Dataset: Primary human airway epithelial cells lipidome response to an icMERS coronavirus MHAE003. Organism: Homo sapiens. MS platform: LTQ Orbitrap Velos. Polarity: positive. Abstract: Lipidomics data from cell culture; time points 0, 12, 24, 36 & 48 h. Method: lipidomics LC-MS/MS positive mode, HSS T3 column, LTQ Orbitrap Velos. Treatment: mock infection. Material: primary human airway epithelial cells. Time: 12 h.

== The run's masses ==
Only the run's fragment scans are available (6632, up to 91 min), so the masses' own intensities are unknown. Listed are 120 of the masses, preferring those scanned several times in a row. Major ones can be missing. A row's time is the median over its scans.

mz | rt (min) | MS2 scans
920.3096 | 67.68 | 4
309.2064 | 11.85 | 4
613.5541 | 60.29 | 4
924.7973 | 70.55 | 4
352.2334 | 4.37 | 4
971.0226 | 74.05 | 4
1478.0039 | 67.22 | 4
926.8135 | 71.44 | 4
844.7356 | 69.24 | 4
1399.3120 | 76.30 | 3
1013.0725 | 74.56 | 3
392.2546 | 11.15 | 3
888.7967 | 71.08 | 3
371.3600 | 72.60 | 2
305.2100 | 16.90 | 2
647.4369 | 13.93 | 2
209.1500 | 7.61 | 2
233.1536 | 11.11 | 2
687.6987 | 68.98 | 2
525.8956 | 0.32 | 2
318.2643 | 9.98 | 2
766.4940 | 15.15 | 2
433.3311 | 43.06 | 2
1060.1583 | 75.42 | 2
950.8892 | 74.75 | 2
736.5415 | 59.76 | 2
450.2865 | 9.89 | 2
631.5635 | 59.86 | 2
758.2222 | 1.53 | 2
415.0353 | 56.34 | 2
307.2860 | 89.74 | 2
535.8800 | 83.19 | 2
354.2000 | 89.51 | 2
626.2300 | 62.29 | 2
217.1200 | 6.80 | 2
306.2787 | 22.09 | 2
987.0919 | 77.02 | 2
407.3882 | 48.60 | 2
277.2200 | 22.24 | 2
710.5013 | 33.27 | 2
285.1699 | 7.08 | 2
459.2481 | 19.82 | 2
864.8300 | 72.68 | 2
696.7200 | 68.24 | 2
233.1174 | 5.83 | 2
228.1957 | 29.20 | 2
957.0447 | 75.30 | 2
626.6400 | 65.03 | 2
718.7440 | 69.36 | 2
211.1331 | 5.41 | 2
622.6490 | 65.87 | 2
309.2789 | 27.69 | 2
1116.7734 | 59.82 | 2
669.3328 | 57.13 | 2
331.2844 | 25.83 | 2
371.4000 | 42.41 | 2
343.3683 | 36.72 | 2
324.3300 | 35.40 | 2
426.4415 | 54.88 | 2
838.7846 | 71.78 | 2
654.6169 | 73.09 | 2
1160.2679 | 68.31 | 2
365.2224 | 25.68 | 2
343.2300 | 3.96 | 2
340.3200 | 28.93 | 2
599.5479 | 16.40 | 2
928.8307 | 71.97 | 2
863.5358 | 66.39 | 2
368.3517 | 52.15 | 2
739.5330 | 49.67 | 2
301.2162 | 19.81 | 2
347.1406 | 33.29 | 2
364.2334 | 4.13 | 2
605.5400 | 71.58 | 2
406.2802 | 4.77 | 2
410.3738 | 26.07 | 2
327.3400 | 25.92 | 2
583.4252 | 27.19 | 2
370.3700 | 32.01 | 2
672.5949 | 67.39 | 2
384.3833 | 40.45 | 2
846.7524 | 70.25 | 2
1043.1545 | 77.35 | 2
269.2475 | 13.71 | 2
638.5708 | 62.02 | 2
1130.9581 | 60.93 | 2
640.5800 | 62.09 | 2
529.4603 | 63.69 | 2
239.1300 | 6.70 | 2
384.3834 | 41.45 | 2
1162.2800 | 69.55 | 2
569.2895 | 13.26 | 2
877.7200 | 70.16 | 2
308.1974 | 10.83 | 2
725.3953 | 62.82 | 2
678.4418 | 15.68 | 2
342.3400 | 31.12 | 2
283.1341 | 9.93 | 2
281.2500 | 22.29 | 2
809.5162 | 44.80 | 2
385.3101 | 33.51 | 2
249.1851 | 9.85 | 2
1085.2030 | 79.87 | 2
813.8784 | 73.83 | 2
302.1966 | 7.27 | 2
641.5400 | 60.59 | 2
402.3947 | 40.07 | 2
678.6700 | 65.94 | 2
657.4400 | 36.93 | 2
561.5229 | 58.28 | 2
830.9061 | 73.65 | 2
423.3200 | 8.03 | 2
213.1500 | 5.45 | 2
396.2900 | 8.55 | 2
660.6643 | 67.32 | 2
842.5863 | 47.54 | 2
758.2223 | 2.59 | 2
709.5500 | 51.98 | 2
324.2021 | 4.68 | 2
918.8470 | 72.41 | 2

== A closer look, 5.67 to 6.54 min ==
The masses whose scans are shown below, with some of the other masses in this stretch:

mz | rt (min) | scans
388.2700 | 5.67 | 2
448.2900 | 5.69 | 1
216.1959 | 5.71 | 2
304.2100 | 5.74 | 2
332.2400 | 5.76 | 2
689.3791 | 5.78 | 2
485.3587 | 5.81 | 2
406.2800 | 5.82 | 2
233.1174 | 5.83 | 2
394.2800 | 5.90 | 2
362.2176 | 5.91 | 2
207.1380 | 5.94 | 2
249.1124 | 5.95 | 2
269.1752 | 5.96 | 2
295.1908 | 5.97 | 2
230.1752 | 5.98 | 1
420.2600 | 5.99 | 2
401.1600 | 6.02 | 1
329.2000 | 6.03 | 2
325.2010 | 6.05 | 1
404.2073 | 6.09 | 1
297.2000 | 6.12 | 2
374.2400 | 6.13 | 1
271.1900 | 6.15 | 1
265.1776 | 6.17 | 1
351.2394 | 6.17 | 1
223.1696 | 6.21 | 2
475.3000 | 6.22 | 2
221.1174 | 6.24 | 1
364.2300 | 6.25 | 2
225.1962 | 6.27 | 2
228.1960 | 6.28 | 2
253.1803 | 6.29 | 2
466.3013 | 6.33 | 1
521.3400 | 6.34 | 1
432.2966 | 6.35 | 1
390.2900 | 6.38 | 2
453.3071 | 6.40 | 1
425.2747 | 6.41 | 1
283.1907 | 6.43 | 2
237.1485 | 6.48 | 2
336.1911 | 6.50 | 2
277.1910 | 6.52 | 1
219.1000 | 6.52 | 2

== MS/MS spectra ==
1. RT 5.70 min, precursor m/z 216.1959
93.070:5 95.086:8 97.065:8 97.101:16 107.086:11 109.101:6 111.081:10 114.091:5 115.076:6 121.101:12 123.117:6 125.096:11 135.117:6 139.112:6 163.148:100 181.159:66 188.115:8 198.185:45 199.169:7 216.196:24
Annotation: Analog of 3-hydroxylauric acid (CCCCCCCCCC(O)CC(=O)O); mass difference -0.9840, +HN -O. Likely C12H25NO2, observed as [M+H]+. Suggests O replaced by NH (such as acid to amide). The scaffold is a hypothesis.
Annotated peaks:
- 93.070 C7H9+
- 95.086 C7H11+
- 97.065 C6H9O+
- 97.101 C7H13+
- 107.086 C8H11+
- 109.101 C8H13+
- 111.081 C7H11O+
- 114.091 C6H12NO+
- 115.076 C6H11O2+
- 121.101 C9H13+
- 123.117 C9H15+
- 135.117 C10H15+
- 139.112 C9H15O+
- 163.148 C12H19+ (2 H2O + NH3 lost)
- 181.159 C12H21O+ (H2O + NH3 lost)
- 198.185 C12H24NO+ (H2O lost)
- 199.169 C12H23O2+ (NH3 lost)
- 216.196 C12H26NO2+ (precursor)

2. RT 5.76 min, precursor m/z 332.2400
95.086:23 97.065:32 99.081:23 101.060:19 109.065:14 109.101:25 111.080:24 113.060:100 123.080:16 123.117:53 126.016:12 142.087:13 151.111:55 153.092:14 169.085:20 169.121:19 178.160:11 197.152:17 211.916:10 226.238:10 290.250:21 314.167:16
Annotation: Fragments with one fitting formula: 123.117 C9H15+, 109.101 C8H13+, 95.086 C7H11+. No confident formula. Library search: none.

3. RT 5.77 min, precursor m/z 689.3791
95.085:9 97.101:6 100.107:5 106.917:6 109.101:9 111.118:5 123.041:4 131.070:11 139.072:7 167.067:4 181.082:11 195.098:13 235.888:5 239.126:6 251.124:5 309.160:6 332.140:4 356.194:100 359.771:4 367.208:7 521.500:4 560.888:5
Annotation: Fragments with one fitting formula: 111.118 C8H15+, 109.101 C8H13+, 97.101 C7H13+, 95.085 C7H11+. No confident formula. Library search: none.

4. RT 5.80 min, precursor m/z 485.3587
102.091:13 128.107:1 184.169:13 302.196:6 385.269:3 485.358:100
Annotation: Ion C26H49N2O6+, likely [M+H]+ of C26H48N2O6; structure open. Class: Piperidines.
Possible structures for C26H48N2O6 [M+H]+ (probability):
- CC1(C)CC(OC(=O)CCC(=O)OC2CC(C)(C)N(CCO)C(C)(C)C2)CC(C)(C)N1CCO 0.49
- CCON1C(C)(C)CC(OC(=O)CCC(=O)OC2CC(C)(C)N(OCC)C(C)(C)C2)CC1(C)C 0.05
- not listed 0.46
Annotated peaks:
- 102.091 C5H12NO+
- 128.107 C7H14NO+
- 184.169 C11H22NO+
- 302.196 C15H28NO5+
- 385.269 C20H37N2O5+
- 485.358 C26H49N2O6+ (precursor)

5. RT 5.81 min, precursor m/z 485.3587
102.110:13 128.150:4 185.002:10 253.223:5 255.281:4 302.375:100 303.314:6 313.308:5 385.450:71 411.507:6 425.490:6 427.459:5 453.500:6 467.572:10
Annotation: The ion is C26H49N2O6+. This scan alone may not settle the call. Some main peaks are unassigned, so the spectrum may be mixed.

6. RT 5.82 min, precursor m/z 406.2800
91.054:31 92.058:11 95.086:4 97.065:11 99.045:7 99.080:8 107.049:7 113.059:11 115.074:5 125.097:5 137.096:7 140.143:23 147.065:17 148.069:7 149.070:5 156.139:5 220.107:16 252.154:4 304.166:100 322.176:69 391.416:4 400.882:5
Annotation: Fragments with one fitting formula: 156.139 C9H18NO+, 140.143 C9H18N+, 99.045 C5H7O2+, 91.054 C7H7+. No confident formula. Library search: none.

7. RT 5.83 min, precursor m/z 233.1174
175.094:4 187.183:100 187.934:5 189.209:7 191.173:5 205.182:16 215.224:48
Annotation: The ion is C14H17O3+. This scan alone may not settle the call. Some main peaks are unassigned, so the spectrum may be mixed.

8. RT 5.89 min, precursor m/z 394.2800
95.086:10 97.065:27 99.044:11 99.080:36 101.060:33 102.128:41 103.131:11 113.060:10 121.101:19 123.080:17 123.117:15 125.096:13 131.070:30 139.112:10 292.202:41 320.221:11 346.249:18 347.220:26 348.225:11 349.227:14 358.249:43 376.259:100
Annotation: Fragments with one fitting formula: 123.117 C9H15+, 121.101 C9H13+, 113.060 C6H9O2+, 102.128 C6H16N+, 95.086 C7H11+. No confident formula. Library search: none.

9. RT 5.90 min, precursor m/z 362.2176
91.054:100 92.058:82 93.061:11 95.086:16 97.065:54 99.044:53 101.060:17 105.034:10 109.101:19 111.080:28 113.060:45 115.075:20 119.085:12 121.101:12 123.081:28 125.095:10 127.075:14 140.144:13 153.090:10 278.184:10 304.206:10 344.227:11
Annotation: Best ion formula, uncertain: C17H32NO7+. This scan alone may not settle the call.
Annotated peaks:
- 91.054 C7H7+
- 95.086 C7H11+
- 97.065 C6H9O+
- 99.044 C5H7O2+
- 101.060 C5H9O2+
- 105.034 C7H5O+
- 109.101 C8H13+
- 111.080 C7H11O+
- 113.060 C6H9O2+
- 115.075 C6H11O2+
- 119.085 C9H11+
- 121.101 C9H13+
- 123.081 C8H11O+
- 125.095 C8H13O+
- 127.075 C7H11O2+

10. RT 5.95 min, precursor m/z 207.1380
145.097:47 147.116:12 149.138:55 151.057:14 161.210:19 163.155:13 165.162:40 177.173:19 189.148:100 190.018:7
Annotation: The ion is C13H19O2+. This scan alone may not settle the call. Some main peaks are unassigned, so the spectrum may be mixed.

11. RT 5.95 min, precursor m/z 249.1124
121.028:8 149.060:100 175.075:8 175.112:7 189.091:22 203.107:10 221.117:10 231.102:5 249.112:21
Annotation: The ion is C14H17O4+.
Annotated peaks:
- 121.028 C7H5O2+
- 149.060 C9H9O2+
- 175.075 C11H11O2+ (C3H6O2 lost)
- 175.112 C12H15O+ (C2H2O3 lost)
- 189.091 C12H13O2+ (C2H4O2 lost)
- 203.107 C13H15O2+ (CH2O2 lost)
- 221.117 C13H17O3+ (CO lost)
- 231.102 C14H15O3+ (H2O lost)
- 249.112 C14H17O4+ (precursor)

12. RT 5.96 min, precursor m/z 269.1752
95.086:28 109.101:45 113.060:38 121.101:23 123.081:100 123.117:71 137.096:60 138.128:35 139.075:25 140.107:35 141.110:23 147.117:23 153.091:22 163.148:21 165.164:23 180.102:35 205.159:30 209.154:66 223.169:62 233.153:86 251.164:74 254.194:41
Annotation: The ion is C15H25O4+.
Annotated peaks:
- 95.086 C7H11+
- 109.101 C8H13+
- 113.060 C6H9O2+
- 121.101 C9H13+
- 123.081 C8H11O+
- 123.117 C9H15+
- 137.096 C9H13O+
- 139.075 C8H11O2+
- 147.117 C11H15+
- 153.091 C9H13O2+
- 163.148 C12H19+
- 165.164 C12H21+
- 205.159 C14H21O+ (CH2O2 + H2O lost)
- 209.154 C13H21O2+ (C2H4O2 lost)
- 223.169 C14H23O2+ (CH2O2 lost)
- 233.153 C15H21O2+ (2 H2O lost)
- 251.164 C15H23O3+ (H2O lost)

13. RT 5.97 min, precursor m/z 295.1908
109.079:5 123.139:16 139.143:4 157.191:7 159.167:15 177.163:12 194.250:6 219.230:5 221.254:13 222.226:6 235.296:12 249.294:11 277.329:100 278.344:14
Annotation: The ion is C17H27O4+. This scan alone may not settle the call. Some main peaks are unassigned, so the spectrum may be mixed.

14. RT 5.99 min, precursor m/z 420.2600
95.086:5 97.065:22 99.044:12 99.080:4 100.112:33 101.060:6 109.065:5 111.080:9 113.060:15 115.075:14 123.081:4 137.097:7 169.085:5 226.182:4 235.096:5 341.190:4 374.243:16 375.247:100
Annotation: Fragments with one fitting formula: 137.097 C9H13O+, 100.112 C6H14N+. No confident formula. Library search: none.

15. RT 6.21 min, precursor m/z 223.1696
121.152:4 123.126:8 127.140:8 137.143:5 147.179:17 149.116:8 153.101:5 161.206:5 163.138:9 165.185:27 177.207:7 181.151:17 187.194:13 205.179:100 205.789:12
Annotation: The ion is C14H23O2+. This scan alone may not settle the call. Some main peaks are unassigned, so the spectrum may be mixed.

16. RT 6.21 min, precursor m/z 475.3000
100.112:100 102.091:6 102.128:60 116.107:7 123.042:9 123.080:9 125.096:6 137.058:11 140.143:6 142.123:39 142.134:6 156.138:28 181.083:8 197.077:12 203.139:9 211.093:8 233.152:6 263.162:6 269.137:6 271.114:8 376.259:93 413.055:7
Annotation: Fragments with one fitting formula: 140.143 C9H18N+, 102.128 C6H16N+, 100.112 C6H14N+. No confident formula. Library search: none.

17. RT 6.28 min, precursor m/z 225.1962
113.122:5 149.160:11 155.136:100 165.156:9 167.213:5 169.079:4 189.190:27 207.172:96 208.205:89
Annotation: The ion is C13H25N2O+. This scan alone may not settle the call. Some main peaks are unassigned, so the spectrum may be mixed.

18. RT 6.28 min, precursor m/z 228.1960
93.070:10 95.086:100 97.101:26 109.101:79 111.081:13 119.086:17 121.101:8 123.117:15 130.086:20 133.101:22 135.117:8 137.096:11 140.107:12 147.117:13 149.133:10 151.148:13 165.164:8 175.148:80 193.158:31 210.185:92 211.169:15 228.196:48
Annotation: The ion is C13H26NO2+. Class: Fatty Acyls.
Annotated peaks:
- 93.070 C7H9+
- 95.086 C7H11+
- 97.101 C7H13+
- 109.101 C8H13+
- 111.081 C7H11O+
- 119.086 C9H11+
- 121.101 C9H13+
- 123.117 C9H15+
- 130.086 C6H12NO2+ (C7H14 lost)
- 133.101 C10H13+
- 135.117 C10H15+
- 140.107 C8H14NO+ (C5H12O lost)
- 147.117 C11H15+
- 149.133 C11H17+
- 151.148 C11H19+ (C2H7NO2 lost)
- 165.164 C12H21+ (CH5NO2 lost)
- 175.148 C13H19+ (2 H2O + NH3 lost)
- 193.158 C13H21O+ (H2O + NH3 lost)
- 210.185 C13H24NO+ (H2O lost)
- 211.169 C13H23O2+ (NH3 lost)
- 228.196 C13H26NO2+ (precursor)

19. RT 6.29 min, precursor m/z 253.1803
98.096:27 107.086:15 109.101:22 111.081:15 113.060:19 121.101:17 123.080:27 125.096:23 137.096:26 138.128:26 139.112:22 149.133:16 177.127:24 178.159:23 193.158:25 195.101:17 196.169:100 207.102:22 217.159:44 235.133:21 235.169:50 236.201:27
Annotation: Ion C15H25O3+, likely [M+H]+ of C15H24O3; structure open.
Annotated peaks:
- 107.086 C8H11+
- 109.101 C8H13+
- 111.081 C7H11O+
- 113.060 C6H9O2+
- 121.101 C9H13+
- 123.080 C8H11O+
- 125.096 C8H13O+
- 137.096 C9H13O+
- 139.112 C9H15O+
- 149.133 C11H17+
- 177.127 C12H17O+ (C3H8O2 lost)
- 193.158 C13H21O+ (C2H4O2 lost)
- 195.101 C11H15O3+ (C4H10 lost)
- 217.159 C15H21O+ (2 H2O lost)
- 235.169 C15H23O2+ (H2O lost)

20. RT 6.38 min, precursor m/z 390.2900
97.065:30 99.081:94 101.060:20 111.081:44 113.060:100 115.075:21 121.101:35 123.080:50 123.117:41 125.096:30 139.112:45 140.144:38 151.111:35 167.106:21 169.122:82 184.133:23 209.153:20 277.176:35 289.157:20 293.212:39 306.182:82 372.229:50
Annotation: Fragments with one fitting formula: 140.144 C9H18N+, 123.117 C9H15+, 121.101 C9H13+. No confident formula. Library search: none.

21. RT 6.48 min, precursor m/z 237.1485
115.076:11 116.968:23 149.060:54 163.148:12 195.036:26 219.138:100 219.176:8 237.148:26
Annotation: The ion is C14H21O3+.
Annotated peaks:
- 115.076 C6H11O2+
- 149.060 C9H9O2+ (C5H12O lost)
- 163.148 C12H19+ (C2H2O3 lost)
- 219.138 C14H19O2+ (H2O lost)
- 237.148 C14H21O3+ (precursor)

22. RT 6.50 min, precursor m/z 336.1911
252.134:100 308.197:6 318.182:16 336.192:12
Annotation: Best formula C17H25N3O4 as [M+H]+; not identified further.
Annotated peaks:
- 252.134 C12H18N3O3+ (C5H8O lost)
- 308.197 C16H26N3O3+ (CO lost)
- 318.182 C17H24N3O3+ (H2O lost)
- 336.192 C17H26N3O4+ (precursor)

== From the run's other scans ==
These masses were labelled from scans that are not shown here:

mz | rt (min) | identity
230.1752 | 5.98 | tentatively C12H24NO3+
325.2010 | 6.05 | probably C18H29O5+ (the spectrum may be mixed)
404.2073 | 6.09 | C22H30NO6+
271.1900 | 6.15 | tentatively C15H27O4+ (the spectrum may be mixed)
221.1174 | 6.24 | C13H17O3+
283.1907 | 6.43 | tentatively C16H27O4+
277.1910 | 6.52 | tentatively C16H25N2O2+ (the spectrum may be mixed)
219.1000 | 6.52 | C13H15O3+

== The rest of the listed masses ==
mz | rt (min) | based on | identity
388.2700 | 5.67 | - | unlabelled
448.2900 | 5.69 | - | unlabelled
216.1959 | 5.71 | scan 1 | probably C12H25NO2 [M+H]+
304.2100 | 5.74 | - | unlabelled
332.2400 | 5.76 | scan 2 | unlabelled
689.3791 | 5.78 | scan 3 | unlabelled
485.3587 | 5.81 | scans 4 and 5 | probably C26H48N2O6 [M+H]+
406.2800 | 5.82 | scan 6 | unlabelled
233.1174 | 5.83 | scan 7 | probably C14H17O3+ (the spectrum may be mixed)
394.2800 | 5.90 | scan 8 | unlabelled
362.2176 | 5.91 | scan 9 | tentatively C17H32NO7+
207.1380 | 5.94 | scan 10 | probably C13H19O2+ (the spectrum may be mixed)
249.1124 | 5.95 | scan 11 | C14H17O4+
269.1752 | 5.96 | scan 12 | C15H25O4+
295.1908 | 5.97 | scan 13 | probably C17H27O4+ (the spectrum may be mixed)
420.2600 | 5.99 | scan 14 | unlabelled
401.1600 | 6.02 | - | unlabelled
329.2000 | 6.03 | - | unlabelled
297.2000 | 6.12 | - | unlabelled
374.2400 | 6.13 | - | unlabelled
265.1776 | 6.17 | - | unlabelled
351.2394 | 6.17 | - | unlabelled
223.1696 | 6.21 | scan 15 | probably C14H23O2+ (the spectrum may be mixed)
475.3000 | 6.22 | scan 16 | unlabelled
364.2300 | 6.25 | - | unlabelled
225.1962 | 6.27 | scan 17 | probably C13H25N2O+ (the spectrum may be mixed)
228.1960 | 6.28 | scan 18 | C13H26NO2+
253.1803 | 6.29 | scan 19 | probably C15H24O3 [M+H]+
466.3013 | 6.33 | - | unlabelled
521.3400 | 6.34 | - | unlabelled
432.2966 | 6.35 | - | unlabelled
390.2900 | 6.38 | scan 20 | unlabelled
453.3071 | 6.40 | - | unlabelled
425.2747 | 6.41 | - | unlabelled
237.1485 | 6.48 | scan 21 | C14H21O3+
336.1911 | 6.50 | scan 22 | probably C17H25N3O4 [M+H]+